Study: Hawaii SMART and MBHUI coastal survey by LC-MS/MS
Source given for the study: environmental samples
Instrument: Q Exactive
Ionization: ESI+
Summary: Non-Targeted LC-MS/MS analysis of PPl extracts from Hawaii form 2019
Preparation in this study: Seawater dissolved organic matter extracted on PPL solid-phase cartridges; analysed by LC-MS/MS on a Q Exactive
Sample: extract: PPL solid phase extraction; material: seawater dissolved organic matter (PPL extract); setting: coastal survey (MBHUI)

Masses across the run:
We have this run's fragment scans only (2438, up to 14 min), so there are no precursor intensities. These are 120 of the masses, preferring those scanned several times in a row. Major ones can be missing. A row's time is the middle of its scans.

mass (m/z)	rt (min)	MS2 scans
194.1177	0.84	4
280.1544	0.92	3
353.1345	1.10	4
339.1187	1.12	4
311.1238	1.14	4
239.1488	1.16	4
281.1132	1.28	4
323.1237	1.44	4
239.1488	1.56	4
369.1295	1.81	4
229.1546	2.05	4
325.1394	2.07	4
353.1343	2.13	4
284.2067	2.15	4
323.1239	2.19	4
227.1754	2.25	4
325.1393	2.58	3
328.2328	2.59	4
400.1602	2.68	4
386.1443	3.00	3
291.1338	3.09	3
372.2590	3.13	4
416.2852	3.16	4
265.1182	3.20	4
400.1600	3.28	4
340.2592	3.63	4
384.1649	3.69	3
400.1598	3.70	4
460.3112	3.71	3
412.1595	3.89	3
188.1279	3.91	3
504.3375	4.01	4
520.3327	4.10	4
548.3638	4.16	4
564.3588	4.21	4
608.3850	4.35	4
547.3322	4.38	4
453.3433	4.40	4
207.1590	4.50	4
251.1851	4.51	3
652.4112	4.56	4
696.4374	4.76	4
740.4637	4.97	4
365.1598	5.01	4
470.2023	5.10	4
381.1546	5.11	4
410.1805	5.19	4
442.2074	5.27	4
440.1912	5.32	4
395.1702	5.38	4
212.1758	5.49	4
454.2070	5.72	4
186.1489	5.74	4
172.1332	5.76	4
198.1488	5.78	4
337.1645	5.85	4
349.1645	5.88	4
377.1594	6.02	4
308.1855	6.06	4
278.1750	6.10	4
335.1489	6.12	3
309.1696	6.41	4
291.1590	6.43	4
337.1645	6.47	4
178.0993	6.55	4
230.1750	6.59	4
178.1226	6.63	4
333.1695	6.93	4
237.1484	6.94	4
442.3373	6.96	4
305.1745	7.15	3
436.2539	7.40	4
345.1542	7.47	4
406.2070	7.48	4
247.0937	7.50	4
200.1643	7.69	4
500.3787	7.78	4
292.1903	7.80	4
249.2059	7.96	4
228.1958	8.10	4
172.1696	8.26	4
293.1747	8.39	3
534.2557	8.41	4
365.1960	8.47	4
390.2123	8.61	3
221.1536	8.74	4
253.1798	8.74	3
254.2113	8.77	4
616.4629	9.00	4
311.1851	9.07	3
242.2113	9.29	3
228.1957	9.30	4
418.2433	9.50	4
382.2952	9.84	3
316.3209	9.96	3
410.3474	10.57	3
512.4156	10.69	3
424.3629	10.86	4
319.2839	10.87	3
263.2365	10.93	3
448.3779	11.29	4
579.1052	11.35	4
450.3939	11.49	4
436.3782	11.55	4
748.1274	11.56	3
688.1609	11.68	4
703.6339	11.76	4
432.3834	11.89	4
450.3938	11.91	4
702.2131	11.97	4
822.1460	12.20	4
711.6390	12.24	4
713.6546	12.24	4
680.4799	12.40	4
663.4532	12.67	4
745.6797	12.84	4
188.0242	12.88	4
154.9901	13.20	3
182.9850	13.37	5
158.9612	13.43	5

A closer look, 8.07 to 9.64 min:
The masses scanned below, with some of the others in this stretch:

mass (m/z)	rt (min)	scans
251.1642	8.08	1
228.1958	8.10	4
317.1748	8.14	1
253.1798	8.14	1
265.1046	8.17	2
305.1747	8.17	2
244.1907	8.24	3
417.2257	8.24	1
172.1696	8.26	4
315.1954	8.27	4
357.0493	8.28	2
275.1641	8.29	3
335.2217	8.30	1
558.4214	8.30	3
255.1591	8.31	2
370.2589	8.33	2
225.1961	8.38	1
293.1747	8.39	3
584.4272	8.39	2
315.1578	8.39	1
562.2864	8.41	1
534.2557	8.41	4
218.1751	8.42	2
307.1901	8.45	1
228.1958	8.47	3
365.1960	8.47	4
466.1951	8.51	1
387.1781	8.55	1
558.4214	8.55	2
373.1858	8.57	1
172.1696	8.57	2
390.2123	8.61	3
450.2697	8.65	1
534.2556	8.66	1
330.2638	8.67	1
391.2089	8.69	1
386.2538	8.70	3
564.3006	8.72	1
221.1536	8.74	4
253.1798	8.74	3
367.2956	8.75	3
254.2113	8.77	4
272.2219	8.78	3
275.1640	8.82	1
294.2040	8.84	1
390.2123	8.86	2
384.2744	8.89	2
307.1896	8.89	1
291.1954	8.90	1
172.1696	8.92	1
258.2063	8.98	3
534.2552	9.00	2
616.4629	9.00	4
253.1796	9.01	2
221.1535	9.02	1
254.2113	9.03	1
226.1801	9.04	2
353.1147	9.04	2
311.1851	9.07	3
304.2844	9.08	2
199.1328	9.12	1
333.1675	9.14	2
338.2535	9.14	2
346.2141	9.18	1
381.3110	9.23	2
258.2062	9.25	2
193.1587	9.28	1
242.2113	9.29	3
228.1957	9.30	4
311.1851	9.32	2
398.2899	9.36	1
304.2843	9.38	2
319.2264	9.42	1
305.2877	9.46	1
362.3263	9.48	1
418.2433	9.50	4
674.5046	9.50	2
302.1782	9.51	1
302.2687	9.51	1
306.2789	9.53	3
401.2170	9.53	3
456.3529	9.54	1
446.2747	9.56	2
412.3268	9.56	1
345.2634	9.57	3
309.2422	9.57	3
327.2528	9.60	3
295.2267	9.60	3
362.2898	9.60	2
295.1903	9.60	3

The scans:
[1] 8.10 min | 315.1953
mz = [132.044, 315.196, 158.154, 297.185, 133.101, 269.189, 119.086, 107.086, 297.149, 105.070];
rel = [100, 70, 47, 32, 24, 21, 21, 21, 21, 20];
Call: Composition C20H27O3+; not identified further.
Peak assignments:
  105.070 = C8H9+
  107.086 = C8H11+
  119.086 = C9H11+
  133.101 = C10H13+
  297.185 = C20H25O2+ loss of H2O
  315.196 = C20H27O3+ (precursor)

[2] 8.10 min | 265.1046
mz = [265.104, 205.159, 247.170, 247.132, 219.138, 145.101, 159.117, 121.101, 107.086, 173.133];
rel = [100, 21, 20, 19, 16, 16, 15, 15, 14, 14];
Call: Tentative composition C12H18NaO5+.
Peak assignments:
  107.086 = C8H11+
  121.101 = C9H13+
  145.101 = C11H13+
  265.104 = C12H18NaO5+ (precursor)

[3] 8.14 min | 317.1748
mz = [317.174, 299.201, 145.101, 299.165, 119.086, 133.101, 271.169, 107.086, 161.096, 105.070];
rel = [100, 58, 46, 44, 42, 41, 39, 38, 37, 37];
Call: Composition C19H25O4+; not identified further.
Peak assignments:
  105.070 = C8H9+
  107.086 = C8H11+
  119.086 = C9H11+
  133.101 = C10H13+
  145.101 = C11H13+
  161.096 = C11H13O+
  271.169 = C18H23O2+ loss of CH2O2
  299.165 = C19H23O3+ loss of H2O
  317.174 = C19H25O4+ (precursor)

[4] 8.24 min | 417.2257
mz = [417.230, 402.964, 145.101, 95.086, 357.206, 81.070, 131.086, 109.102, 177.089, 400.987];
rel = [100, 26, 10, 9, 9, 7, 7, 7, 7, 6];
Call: Tentative composition C24H33O6+.
Peak assignments:
  81.070 = C6H9+
  95.086 = C7H11+
  109.102 = C8H13+
  131.086 = C10H11+
  145.101 = C11H13+
  357.206 = C22H29O4+ loss of C2H4O2
  417.230 = C24H33O6+ (precursor)

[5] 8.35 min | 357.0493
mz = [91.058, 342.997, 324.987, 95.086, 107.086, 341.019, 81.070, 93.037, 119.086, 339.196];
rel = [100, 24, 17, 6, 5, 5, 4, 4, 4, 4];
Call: Fragments with one fitting formula: 95.086 C7H11+. Candidate ion formulas, none certain: C12H13N4O7S+, score 0.17; C15H18ClN2O2S2+, score 0.14.

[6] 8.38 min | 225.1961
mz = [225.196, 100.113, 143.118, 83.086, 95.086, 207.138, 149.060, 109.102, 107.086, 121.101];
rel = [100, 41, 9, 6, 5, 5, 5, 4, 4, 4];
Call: [M+H]+ of C13H24N2O, probably Dicyclohexylurea, O=C(NC1CCCCC1)NC1CCCCC1.
Chance of each structure for C13H24N2O [M+H]+:
  77% Dicyclohexylurea, O=C(NC1CCCCC1)NC1CCCCC1
  4% C=CCCCCNC(=O)NCCCCC=C (in silico)
  19% not listed
Peak assignments:
  83.086 = C6H11+ (piece *C1CCCCC1)
  95.086 = C7H11+
  100.113 = C6H14N+ (piece *NC1CCCCC1)
  107.086 = C8H11+
  109.102 = C8H13+
  121.101 = C9H13+
  143.118 = C7H15N2O+ (piece *NC(=O)NC1CCCCC1)
  225.196 = C13H25N2O+ (precursor)

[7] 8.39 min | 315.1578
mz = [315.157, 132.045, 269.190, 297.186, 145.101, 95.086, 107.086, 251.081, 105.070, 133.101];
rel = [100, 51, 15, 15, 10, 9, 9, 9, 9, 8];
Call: Fragments with one fitting formula: 133.101 C10H13+, 107.086 C8H11+, 105.070 C8H9+, 95.086 C7H11+.

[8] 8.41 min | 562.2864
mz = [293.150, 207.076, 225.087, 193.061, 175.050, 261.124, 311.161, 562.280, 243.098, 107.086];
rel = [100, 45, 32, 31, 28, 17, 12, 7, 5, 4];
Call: No annotation.

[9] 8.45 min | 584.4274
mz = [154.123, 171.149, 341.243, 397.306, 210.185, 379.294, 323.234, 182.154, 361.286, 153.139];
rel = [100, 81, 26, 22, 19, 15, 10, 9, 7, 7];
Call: Tentative composition C31H58N3O7+.
Peak assignments:
  153.139 = C9H17N2+
  154.123 = C9H16NO+
  171.149 = C9H19N2O+
  182.154 = C11H20NO+
  210.185 = C13H24NO+
  323.234 = C18H31N2O3+
  341.243 = C18H33N2O4+
  361.286 = C22H37N2O2+
  397.306 = C22H41N2O4+

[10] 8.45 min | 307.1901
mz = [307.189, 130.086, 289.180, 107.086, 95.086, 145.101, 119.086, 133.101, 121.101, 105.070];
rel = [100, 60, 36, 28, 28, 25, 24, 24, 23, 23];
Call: Mass differences fit H2O to 289.180. Fragments with one fitting formula: 133.101 C10H13+, 130.086 C6H12NO2+, 121.101 C9H13+, 119.086 C9H11+, 107.086 C8H11+, 105.070 C8H9+, 95.086 C7H11+.

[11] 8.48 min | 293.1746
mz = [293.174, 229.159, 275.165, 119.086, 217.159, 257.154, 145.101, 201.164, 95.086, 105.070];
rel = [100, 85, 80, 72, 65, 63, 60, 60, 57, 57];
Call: Composition C17H25O4+; not identified further.
Peak assignments:
  95.086 = C7H11+
  105.070 = C8H9+
  119.086 = C9H11+
  145.101 = C11H13+
  201.164 = C15H21+ loss of C2H4O4
  217.159 = C15H21O+ loss of C2H4O3
  229.159 = C16H21O+ loss of CH2O2 + H2O
  257.154 = C17H21O2+ loss of 2 H2O
  275.165 = C17H23O3+ loss of H2O
  293.174 = C17H25O4+ (precursor)

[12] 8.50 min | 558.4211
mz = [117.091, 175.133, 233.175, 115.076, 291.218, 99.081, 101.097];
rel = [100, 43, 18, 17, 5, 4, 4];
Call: Tentatively PPG (9), CC(O)COC(C)COC(C)COC(C)COC(C)COC(C)COC(C)COC(C)COC(C)CO (C27H56O10, [M+NH4]+). Class: Organooxygen compounds.
Chance of each structure for C27H56O10 [M+NH4]+:
  66% PPG (9), CC(O)COC(C)COC(C)COC(C)COC(C)COC(C)COC(C)COC(C)COC(C)CO
  34% not listed
Peak assignments:
  99.081 = C6H11O+
  115.076 = C6H11O2+
  117.091 = C6H13O2+
  175.133 = C9H19O3+
  233.175 = C12H25O4+
  291.218 = C15H31O5+

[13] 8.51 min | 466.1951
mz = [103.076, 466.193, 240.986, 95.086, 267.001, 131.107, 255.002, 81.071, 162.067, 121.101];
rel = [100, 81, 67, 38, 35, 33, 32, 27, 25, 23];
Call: Fragments with one fitting formula: 131.107 C7H15O2+, 121.101 C9H13+, 103.076 C5H11O2+, 95.086 C7H11+.

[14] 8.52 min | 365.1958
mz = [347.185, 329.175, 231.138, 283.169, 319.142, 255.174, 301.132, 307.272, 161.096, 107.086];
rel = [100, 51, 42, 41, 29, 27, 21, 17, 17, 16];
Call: Likely formula C20H28O6 ([M+H]+, ion C20H29O6+).
Peak assignments:
  107.086 = C8H11+
  161.096 = C11H13O+
  231.138 = C15H19O2+
  255.174 = C18H23O+
  283.169 = C19H23O2+
  329.175 = C20H25O4+ loss of 2 H2O
  347.185 = C20H27O5+ loss of H2O

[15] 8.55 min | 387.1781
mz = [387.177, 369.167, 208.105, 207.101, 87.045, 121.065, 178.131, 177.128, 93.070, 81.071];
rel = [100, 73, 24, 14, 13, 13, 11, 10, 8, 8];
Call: Appears at about the same time as scan 14, and the two masses fit one molecule, C20H28O6, as [M+H]+ there and [M+Na]+ here. That would make the ion C20H28NaO6+.
Peak assignments:
  81.071 = C6H9+
  87.045 = C4H7O2+
  93.070 = C7H9+
  121.065 = C8H9O+
  177.128 = C12H17O+
  207.101 = C12H15O3+
  369.167 = C20H26NaO5+ loss of H2O
  387.177 = C20H28NaO6+ (precursor)

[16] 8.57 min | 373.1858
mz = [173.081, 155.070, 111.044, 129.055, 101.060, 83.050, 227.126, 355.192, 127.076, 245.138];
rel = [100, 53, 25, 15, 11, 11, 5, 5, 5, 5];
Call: Likely formula C18H28O8 ([M+H]+, ion C18H29O8+).
Chance of each structure for C18H28O8 [M+H]+:
  12% O=C1CCCCC(=O)OCCOC(=O)CCCCC(=O)OCCCCO1 (in silico)
  3% O=C1CCCCC(=O)OCCCCOC(=O)CCC(=O)OCCCCO1 (in silico)
  85% not listed
Peak assignments:
  83.050 = C5H7O+
  101.060 = C5H9O2+
  111.044 = C6H7O2+
  127.076 = C7H11O2+
  129.055 = C6H9O3+
  155.070 = C8H11O3+
  173.081 = C8H13O4+

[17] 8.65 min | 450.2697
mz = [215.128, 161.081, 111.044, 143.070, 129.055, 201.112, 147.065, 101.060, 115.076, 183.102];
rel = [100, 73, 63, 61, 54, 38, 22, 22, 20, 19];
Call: Likely formula C21H36O9 ([M+NH4]+, ion C21H40NO9+).
Peak assignments:
  101.060 = C5H9O2+
  111.044 = C6H7O2+
  115.076 = C6H11O2+
  129.055 = C6H9O3+
  143.070 = C7H11O3+
  147.065 = C6H11O4+
  161.081 = C7H13O4+
  183.102 = C10H15O3+
  201.112 = C10H17O4+
  215.128 = C11H19O4+

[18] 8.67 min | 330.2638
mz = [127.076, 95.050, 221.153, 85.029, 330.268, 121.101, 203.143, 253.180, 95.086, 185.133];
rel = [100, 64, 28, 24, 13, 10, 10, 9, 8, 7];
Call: Likely formula C18H32O4 ([M+NH4]+, ion C18H36NO4+).
Peak assignments:
  85.029 = C4H5O2+
  95.050 = C6H7O+
  95.086 = C7H11+
  121.101 = C9H13+
  127.076 = C7H11O2+
  253.180 = C15H25O3+
  330.268 = C18H36NO4+ (precursor)

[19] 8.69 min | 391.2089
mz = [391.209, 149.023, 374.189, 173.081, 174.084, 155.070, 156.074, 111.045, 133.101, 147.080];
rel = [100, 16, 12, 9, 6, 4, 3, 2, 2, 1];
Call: Tentative composition C20H32NaO6+.
Peak assignments:
  111.045 = C6H7O2+
  133.101 = C10H13+
  147.080 = C10H11O+
  149.023 = C8H5O3+
  155.070 = C8H11O3+
  173.081 = C8H13O4+
  391.209 = C20H32NaO6+ (precursor)

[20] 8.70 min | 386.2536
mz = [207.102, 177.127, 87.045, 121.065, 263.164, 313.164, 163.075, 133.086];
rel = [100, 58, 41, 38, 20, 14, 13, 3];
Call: [M+NH4]+ of C20H32O6, probably Cc1cc(CCC(=O)OCCOCCOCCO)cc(C(C)(C)C)c1O. Class: Benzene and substituted derivatives.
Chance of each structure for C20H32O6 [M+NH4]+:
  80% Cc1cc(CCC(=O)OCCOCCOCCO)cc(C(C)(C)C)c1O
  20% not listed
Peak assignments:
  87.045 = C4H7O2+
  121.065 = C8H9O+
  163.075 = C10H11O2+
  177.127 = C12H17O+ (piece *Cc1cc(C)c(O)c(C(C)(C)C)c1)
  207.102 = C12H15O3+
  313.164 = C16H25O6+ (piece *c1cc(CCC(=O)OCCOCCOCCO)cc(C)c1O)

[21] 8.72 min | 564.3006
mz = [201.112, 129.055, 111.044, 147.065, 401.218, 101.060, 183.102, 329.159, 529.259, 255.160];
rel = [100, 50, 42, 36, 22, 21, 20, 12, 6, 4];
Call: Likely formula C26H42O12 ([M+NH4]+, ion C26H46NO12+).
Chance of each structure for C26H42O12 [M+NH4]+:
  18% O=C(O)CCCCC(=O)OCCCCOC(=O)CCCCC(=O)OCCCCOC(=O)CCCCC(=O)O (in silico)
  82% not listed
Peak assignments:
  101.060 = C5H9O2+
  111.044 = C6H7O2+
  129.055 = C6H9O3+
  147.065 = C6H11O4+
  183.102 = C10H15O3+
  201.112 = C10H17O4+
  255.160 = C14H23O4+
  401.218 = C20H33O8+

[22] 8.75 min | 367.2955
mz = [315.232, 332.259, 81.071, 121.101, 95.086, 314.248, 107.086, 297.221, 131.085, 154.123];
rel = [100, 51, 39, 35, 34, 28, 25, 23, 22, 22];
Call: Mass differences fit H2O + NH3 to 332.259. Candidate ion formulas, none certain: C21H39N2O3+, score 0.91. The first would be C21H38N2O3 as [M+H]+. Assuming C21H39N2O3+: assigned ions: 332.259 C21H34NO2+, 314.248 C21H32NO+, 154.123 C9H16NO+, 131.085 C10H11+, 121.101 C9H13+, 107.086 C8H11+, 95.086 C7H11+, 81.071 C6H9+.

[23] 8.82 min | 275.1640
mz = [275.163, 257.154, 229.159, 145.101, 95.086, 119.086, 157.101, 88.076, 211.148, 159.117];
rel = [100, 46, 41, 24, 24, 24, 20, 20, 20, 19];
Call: Composition C17H23O3+; not identified further.
Peak assignments:
  95.086 = C7H11+
  119.086 = C9H11+
  145.101 = C11H13+
  157.101 = C12H13+
  159.117 = C12H15+
  211.148 = C16H19+ loss of CH2O2 + H2O
  229.159 = C16H21O+ loss of CH2O2
  257.154 = C17H21O2+ loss of H2O
  275.163 = C17H23O3+ (precursor)

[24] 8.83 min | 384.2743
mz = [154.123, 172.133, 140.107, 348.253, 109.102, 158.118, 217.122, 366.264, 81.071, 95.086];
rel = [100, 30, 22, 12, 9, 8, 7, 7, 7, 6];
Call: Likely formula C21H37NO5 ([M+H]+, ion C21H38NO5+).
Chance of each structure for C21H37NO5 [M+H]+:
  19% O=C(O)CCCCCCCCCCC(=O)NCC1(CC(=O)O)CCCCC1 (in silico)
  81% not listed
Peak assignments:
  81.071 = C6H9+
  95.086 = C7H11+
  109.102 = C8H13+
  140.107 = C8H14NO+
  154.123 = C9H16NO+
  158.118 = C8H16NO2+
  172.133 = C9H18NO2+
  348.253 = C21H34NO3+ loss of 2 H2O
  366.264 = C21H36NO4+ loss of H2O

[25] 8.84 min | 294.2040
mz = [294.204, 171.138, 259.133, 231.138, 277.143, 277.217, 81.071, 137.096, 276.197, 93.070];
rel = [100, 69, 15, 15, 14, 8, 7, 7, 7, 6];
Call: Likely formula C15H29NO3 ([M+Na]+, ion C15H29NNaO3+). Another ion of the same compound would help confirm this.
Peak assignments:
  81.071 = C6H9+
  93.070 = C7H9+
  137.096 = C9H13O+
  171.138 = C10H19O2+
  294.204 = C15H29NNaO3+ (precursor)

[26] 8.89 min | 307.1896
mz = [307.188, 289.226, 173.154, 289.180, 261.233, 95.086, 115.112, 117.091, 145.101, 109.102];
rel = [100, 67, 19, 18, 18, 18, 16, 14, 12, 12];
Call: Mass differences fit H2O to 289.180. Fragments with one fitting formula: 145.101 C11H13+, 117.091 C6H13O2+, 115.112 C7H15O+, 109.102 C8H13+, 95.086 C7H11+.

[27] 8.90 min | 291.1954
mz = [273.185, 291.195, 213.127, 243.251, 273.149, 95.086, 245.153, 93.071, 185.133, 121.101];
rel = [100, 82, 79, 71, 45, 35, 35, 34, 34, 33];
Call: Composition C18H27O3+; not identified further.
Peak assignments:
  93.071 = C7H9+
  95.086 = C7H11+
  121.101 = C9H13+
  185.133 = C14H17+
  213.127 = C15H17O+
  245.153 = C16H21O2+ loss of C2H6O
  273.185 = C18H25O2+ loss of H2O
  291.195 = C18H27O3+ (precursor)

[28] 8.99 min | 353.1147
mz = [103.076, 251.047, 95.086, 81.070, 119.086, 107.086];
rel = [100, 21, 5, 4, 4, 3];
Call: Tentative composition C17H22O6P+. Class: Organic phosphoric acids and derivatives.
Chance of each structure for C17H21O6P [M+H]+:
  18% COCCOCCOP(=O)(Oc1ccccc1)Oc1ccccc1 (in silico)
  82% not listed
Peak assignments:
  95.086 = C7H11+
  103.076 = C5H11O2+
  251.047 = C12H12O4P+

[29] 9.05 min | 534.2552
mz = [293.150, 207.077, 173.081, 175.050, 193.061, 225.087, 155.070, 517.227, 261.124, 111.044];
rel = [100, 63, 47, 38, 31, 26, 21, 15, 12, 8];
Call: Likely formula C25H32N4O8 ([M+NH4]+, ion C25H36N5O8+). Class: Benzene and substituted derivatives.
Chance of each structure for C25H32N4O8 [M+NH4]+:
  12% COC(=O)Nc1cc(NC(=O)OCC(C)(C)COC(=O)Nc2ccc(C)c(NC(=O)OC)c2)ccc1C (in silico)
  6% COC(=O)Nc1ccc(C)c(NC(=O)OCC(C)(C)COC(=O)Nc2cc(NC(=O)OC)ccc2C)c1 (in silico)
  82% not listed
Peak assignments:
  111.044 = C6H7O2+
  155.070 = C8H11O3+
  173.081 = C8H13O4+
  175.050 = C9H7N2O2+
  193.061 = C9H9N2O3+
  207.077 = C10H11N2O3+
  225.087 = C10H13N2O4+
  261.124 = C14H17N2O3+
  293.150 = C15H21N2O4+

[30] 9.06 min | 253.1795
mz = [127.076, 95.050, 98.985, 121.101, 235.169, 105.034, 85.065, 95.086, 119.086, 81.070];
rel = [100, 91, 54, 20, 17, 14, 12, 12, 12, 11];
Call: Likely formula C15H24O3 ([M+H]+, ion C15H25O3+).
Peak assignments:
  81.070 = C6H9+
  85.065 = C5H9O+
  95.050 = C6H7O+
  95.086 = C7H11+
  105.034 = C7H5O+
  119.086 = C9H11+
  121.101 = C9H13+
  127.076 = C7H11O2+
  235.169 = C15H23O2+ loss of H2O

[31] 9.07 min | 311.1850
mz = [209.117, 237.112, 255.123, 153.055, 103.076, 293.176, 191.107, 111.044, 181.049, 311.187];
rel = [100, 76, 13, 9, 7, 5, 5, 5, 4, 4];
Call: Likely formula C17H26O5 ([M+H]+, ion C17H27O5+).
Peak assignments:
  103.076 = C5H11O2+
  111.044 = C6H7O2+
  153.055 = C8H9O3+
  181.049 = C9H9O4+
  191.107 = C12H15O2+
  209.117 = C12H17O3+
  237.112 = C13H17O4+ loss of C4H10O
  255.123 = C13H19O5+ loss of C4H8
  293.176 = C17H25O4+ loss of H2O
  311.187 = C17H27O5+ (precursor)

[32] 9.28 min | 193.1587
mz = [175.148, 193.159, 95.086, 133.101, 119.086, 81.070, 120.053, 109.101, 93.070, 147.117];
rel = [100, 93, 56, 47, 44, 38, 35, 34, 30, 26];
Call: Composition C13H21O+; not identified further. May be an in-source fragment.
Peak assignments:
  81.070 = C6H9+
  93.070 = C7H9+
  95.086 = C7H11+ loss of C6H10O
  109.101 = C8H13+ loss of C5H8O
  119.086 = C9H11+ loss of C4H10O
  133.101 = C10H13+ loss of C3H8O
  147.117 = C11H15+ loss of C2H6O
  175.148 = C13H19+ loss of H2O
  193.159 = C13H21O+ (precursor)

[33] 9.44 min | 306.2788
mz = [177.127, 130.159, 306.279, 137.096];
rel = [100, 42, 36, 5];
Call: Likely formula C20H35NO ([M+H]+, ion C20H36NO+). Class: Benzene and substituted derivatives.
Chance of each structure for C20H35NO [M+H]+:
  34% 2-tert-butyl-6-[(dibutylamino)methyl]-4-methylphenol, CCCCN(CCCC)Cc1cc(C)cc(C(C)(C)C)c1O
  4% 2-tert-butyl-4-[(dibutylamino)methyl]-6-methylphenol, CCCCN(CCCC)Cc1cc(C)c(O)c(C(C)(C)C)c1
  62% not listed
Peak assignments:
  130.159 = C8H20N+
  137.096 = C9H13O+
  177.127 = C12H17O+
  306.279 = C20H36NO+ (precursor)

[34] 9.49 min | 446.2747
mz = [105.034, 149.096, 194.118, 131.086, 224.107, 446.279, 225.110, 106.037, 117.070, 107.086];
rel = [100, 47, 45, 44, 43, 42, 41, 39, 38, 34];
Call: Composition C22H40NO8+; not identified further.
Peak assignments:
  105.034 = C7H5O+
  107.086 = C8H11+
  117.070 = C9H9+
  131.086 = C10H11+
  149.096 = C10H13O+
  194.118 = C11H16NO2+
  224.107 = C15H14NO+
  446.279 = C22H40NO8+ (precursor)

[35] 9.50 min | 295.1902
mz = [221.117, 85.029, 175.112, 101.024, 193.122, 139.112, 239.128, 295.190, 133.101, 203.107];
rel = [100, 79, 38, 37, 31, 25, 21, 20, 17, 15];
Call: Likely formula C17H26O4 ([M+H]+, ion C17H27O4+).
Peak assignments:
  85.029 = C4H5O2+
  101.024 = C4H5O3+
  133.101 = C10H13+
  139.112 = C9H15O+
  175.112 = C12H15O+
  193.122 = C12H17O2+
  221.117 = C13H17O3+ loss of C4H10O
  239.128 = C13H19O4+ loss of C4H8
  295.190 = C17H27O4+ (precursor)

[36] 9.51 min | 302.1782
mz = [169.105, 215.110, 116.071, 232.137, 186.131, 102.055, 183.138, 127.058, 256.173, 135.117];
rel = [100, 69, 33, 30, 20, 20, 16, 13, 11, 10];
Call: Likely formula C15H27NO3S ([M+H]+, ion C15H28NO3S+). Class: Carboxylic acids and derivatives.
Peak assignments:
  102.055 = C4H8NO2+
  116.071 = C5H10NO2+
  127.058 = C7H11S+
  135.117 = C10H15+
  169.105 = C10H17S+
  183.138 = C11H19O2+
  186.131 = C10H20NS+
  215.110 = C11H19O2S+ loss of C4H9NO
  232.137 = C11H22NO2S+ loss of C4H6O
  256.173 = C14H26NOS+ loss of CH2O2

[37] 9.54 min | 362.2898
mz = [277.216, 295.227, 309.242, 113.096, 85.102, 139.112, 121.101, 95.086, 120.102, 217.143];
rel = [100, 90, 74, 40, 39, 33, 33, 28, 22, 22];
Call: Composition C19H40NO5+; not identified further. Class: Fatty Acyls.
Peak assignments:
  85.102 = C6H13+
  95.086 = C7H11+
  113.096 = C7H13O+
  121.101 = C9H13+
  139.112 = C9H15O+
  217.143 = C11H21O4+
  277.216 = C18H29O2+
  295.227 = C18H31O3+
  309.242 = C19H33O3+ loss of 2 H2O + NH3

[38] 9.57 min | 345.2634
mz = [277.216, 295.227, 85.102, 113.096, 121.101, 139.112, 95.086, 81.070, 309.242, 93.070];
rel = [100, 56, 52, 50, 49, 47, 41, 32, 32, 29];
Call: A weak lead: FA 18:1;O3 methyl ester, C19H36O5, [M+H]+.
Peak assignments:
  81.070 = C6H9+
  85.102 = C6H13+
  93.070 = C7H9+
  95.086 = C7H11+
  113.096 = C7H13O+
  121.101 = C9H13+
  139.112 = C9H15O+
  277.216 = C18H29O2+
  295.227 = C18H31O3+
  309.242 = C19H33O3+ loss of 2 H2O

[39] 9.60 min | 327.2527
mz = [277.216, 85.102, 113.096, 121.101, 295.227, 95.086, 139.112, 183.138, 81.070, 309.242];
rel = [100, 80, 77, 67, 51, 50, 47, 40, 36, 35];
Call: Appears at about the same time as scan 38, and together they fit one molecule, C19H36O5, as [M+H]+ there and [M+H-H2O]+ here. The ion is then C19H35O4+.
Peak assignments:
  81.070 = C6H9+
  85.102 = C6H13+
  95.086 = C7H11+
  113.096 = C7H13O+
  121.101 = C9H13+
  139.112 = C9H15O+
  183.138 = C11H19O2+
  277.216 = C18H29O2+
  295.227 = C18H31O3+ loss of CH4O
  309.242 = C19H33O3+ loss of H2O

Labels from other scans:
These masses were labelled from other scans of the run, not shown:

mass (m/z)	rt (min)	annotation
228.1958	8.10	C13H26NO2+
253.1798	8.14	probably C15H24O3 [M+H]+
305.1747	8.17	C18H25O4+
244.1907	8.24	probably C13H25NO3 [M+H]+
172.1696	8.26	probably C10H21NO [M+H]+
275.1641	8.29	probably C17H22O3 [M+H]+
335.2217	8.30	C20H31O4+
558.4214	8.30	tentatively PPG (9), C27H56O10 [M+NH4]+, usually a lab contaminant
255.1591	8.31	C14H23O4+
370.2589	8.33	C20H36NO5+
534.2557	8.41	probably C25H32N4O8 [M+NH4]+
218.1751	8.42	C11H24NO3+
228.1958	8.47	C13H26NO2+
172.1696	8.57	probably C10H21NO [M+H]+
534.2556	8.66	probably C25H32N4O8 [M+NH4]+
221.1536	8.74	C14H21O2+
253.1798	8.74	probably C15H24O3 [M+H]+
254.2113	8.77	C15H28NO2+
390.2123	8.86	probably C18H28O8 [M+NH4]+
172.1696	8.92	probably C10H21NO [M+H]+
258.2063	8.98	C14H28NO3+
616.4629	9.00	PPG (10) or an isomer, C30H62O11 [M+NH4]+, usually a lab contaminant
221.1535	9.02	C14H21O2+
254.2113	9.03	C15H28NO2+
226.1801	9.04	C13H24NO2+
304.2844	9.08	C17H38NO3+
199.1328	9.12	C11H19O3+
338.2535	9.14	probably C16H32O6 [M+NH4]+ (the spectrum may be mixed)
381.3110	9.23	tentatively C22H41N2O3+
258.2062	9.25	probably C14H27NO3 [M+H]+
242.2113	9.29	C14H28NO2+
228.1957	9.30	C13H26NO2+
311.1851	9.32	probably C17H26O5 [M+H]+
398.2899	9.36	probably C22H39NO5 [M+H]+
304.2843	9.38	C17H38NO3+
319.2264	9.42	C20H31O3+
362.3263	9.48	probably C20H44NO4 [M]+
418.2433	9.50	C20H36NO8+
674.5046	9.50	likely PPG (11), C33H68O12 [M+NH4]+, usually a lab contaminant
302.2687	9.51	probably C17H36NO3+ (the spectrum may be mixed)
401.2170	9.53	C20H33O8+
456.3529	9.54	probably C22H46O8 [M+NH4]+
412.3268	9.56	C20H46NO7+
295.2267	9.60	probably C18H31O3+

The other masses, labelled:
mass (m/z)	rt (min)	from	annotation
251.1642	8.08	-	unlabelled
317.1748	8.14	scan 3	C19H25O4+
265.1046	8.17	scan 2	tentatively C12H18NaO5+
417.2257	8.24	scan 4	tentatively C24H33O6+
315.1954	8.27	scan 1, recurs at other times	C20H27O3+ (perhaps background, or a peak's tail)
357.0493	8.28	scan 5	unlabelled
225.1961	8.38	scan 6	likely Dicyclohexylurea, C13H24N2O [M+H]+, usually a lab contaminant
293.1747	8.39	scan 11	C17H25O4+
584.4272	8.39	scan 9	tentatively C31H58N3O7+
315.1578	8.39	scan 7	unlabelled
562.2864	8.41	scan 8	unlabelled
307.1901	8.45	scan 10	unlabelled
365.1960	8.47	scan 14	probably C20H28O6 [M+H]+
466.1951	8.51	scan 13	unlabelled
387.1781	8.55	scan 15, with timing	probably [M+Na]+ of the molecule that gives 365.1960 (C20H28O6)
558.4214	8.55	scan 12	tentatively PPG (9), C27H56O10 [M+NH4]+, usually a lab contaminant
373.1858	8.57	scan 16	probably C18H28O8 [M+H]+
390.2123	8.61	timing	probably [M+NH4]+ of the molecule that gives 373.1858 (C18H28O8)
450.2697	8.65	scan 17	probably C21H36O9 [M+NH4]+
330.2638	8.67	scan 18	probably C18H32O4 [M+NH4]+
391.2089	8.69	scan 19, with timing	probably [M+Na]+ of the molecule that gives 386.2538 (likely Cc1cc(CCC(=O)OCCOCCOCCO)cc(C(C)(C)C)c1O), usually a lab contaminant
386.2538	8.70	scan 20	likely Cc1cc(CCC(=O)OCCOCCOCCO)cc(C(C)(C)C)c1O, C20H32O6 [M+NH4]+, usually a lab contaminant
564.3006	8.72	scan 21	probably C26H42O12 [M+NH4]+
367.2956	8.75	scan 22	unlabelled
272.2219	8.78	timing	probably [M+H]+ of the molecule that gives 294.2040 (C15H29NO3)
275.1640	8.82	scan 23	C17H23O3+
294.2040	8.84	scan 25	probably C15H29NO3 [M+Na]+
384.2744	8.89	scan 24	probably C21H37NO5 [M+H]+
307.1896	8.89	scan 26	unlabelled
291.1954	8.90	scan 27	C18H27O3+
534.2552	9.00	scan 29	probably C25H32N4O8 [M+NH4]+
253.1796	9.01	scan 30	probably C15H24O3 [M+H]+
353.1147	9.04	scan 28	tentatively C17H22O6P+
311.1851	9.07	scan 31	probably C17H26O5 [M+H]+
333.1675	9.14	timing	probably [M+Na]+ of the molecule that gives 311.1851 (C17H26O5)
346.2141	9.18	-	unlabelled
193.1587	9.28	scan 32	C13H21O+
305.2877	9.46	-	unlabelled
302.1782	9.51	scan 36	probably C15H27NO3S [M+H]+
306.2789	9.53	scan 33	probably C20H35NO [M+H]+
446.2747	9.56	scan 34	C22H40NO8+
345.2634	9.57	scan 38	tentatively FA 18:1;O3 methyl ester, C19H36O5 [M+H]+
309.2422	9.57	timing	probably [M+H-2H2O]+ of the molecule that gives 345.2634 (tentatively FA 18:1;O3 methyl ester)
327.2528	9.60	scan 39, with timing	probably [M+H-H2O]+ of the molecule that gives 345.2634 (tentatively FA 18:1;O3 methyl ester)
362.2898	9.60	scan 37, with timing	probably [M+NH4]+ of the molecule that gives 345.2634 (tentatively FA 18:1;O3 methyl ester)
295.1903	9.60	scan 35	probably C17H26O4 [M+H]+

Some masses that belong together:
- At 8.47 min, 2 masses probably come from one molecule, C20H28O6: 365.1960 [M+H]+ and 387.1781 [M+Na]+.
- At 8.57 min, 2 masses probably come from one molecule, C18H28O8: 373.1858 [M+H]+ and 390.2123 [M+NH4]+.
- At 8.70 min, 2 masses probably come from one molecule, likely Cc1cc(CCC(=O)OCCOCCOCCO)cc(C(C)(C)C)c1O (C20H32O6), usually a lab contaminant: 386.2538 [M+NH4]+ and 391.2089 [M+Na]+.
- At 8.84 min, 2 masses probably come from one molecule, C15H29NO3: 294.2040 [M+Na]+ and 272.2219 [M+H]+.
- At 9.07 min, 2 masses probably come from one molecule, C17H26O5: 311.1851 [M+H]+ and 333.1675 [M+Na]+.
- At 9.57 min, 4 masses probably come from one molecule, tentatively FA 18:1;O3 methyl ester (C19H36O5): 345.2634 [M+H]+, 362.2898 [M+NH4]+, 327.2528 [M+H-H2O]+ and 309.2422 [M+H-2H2O]+.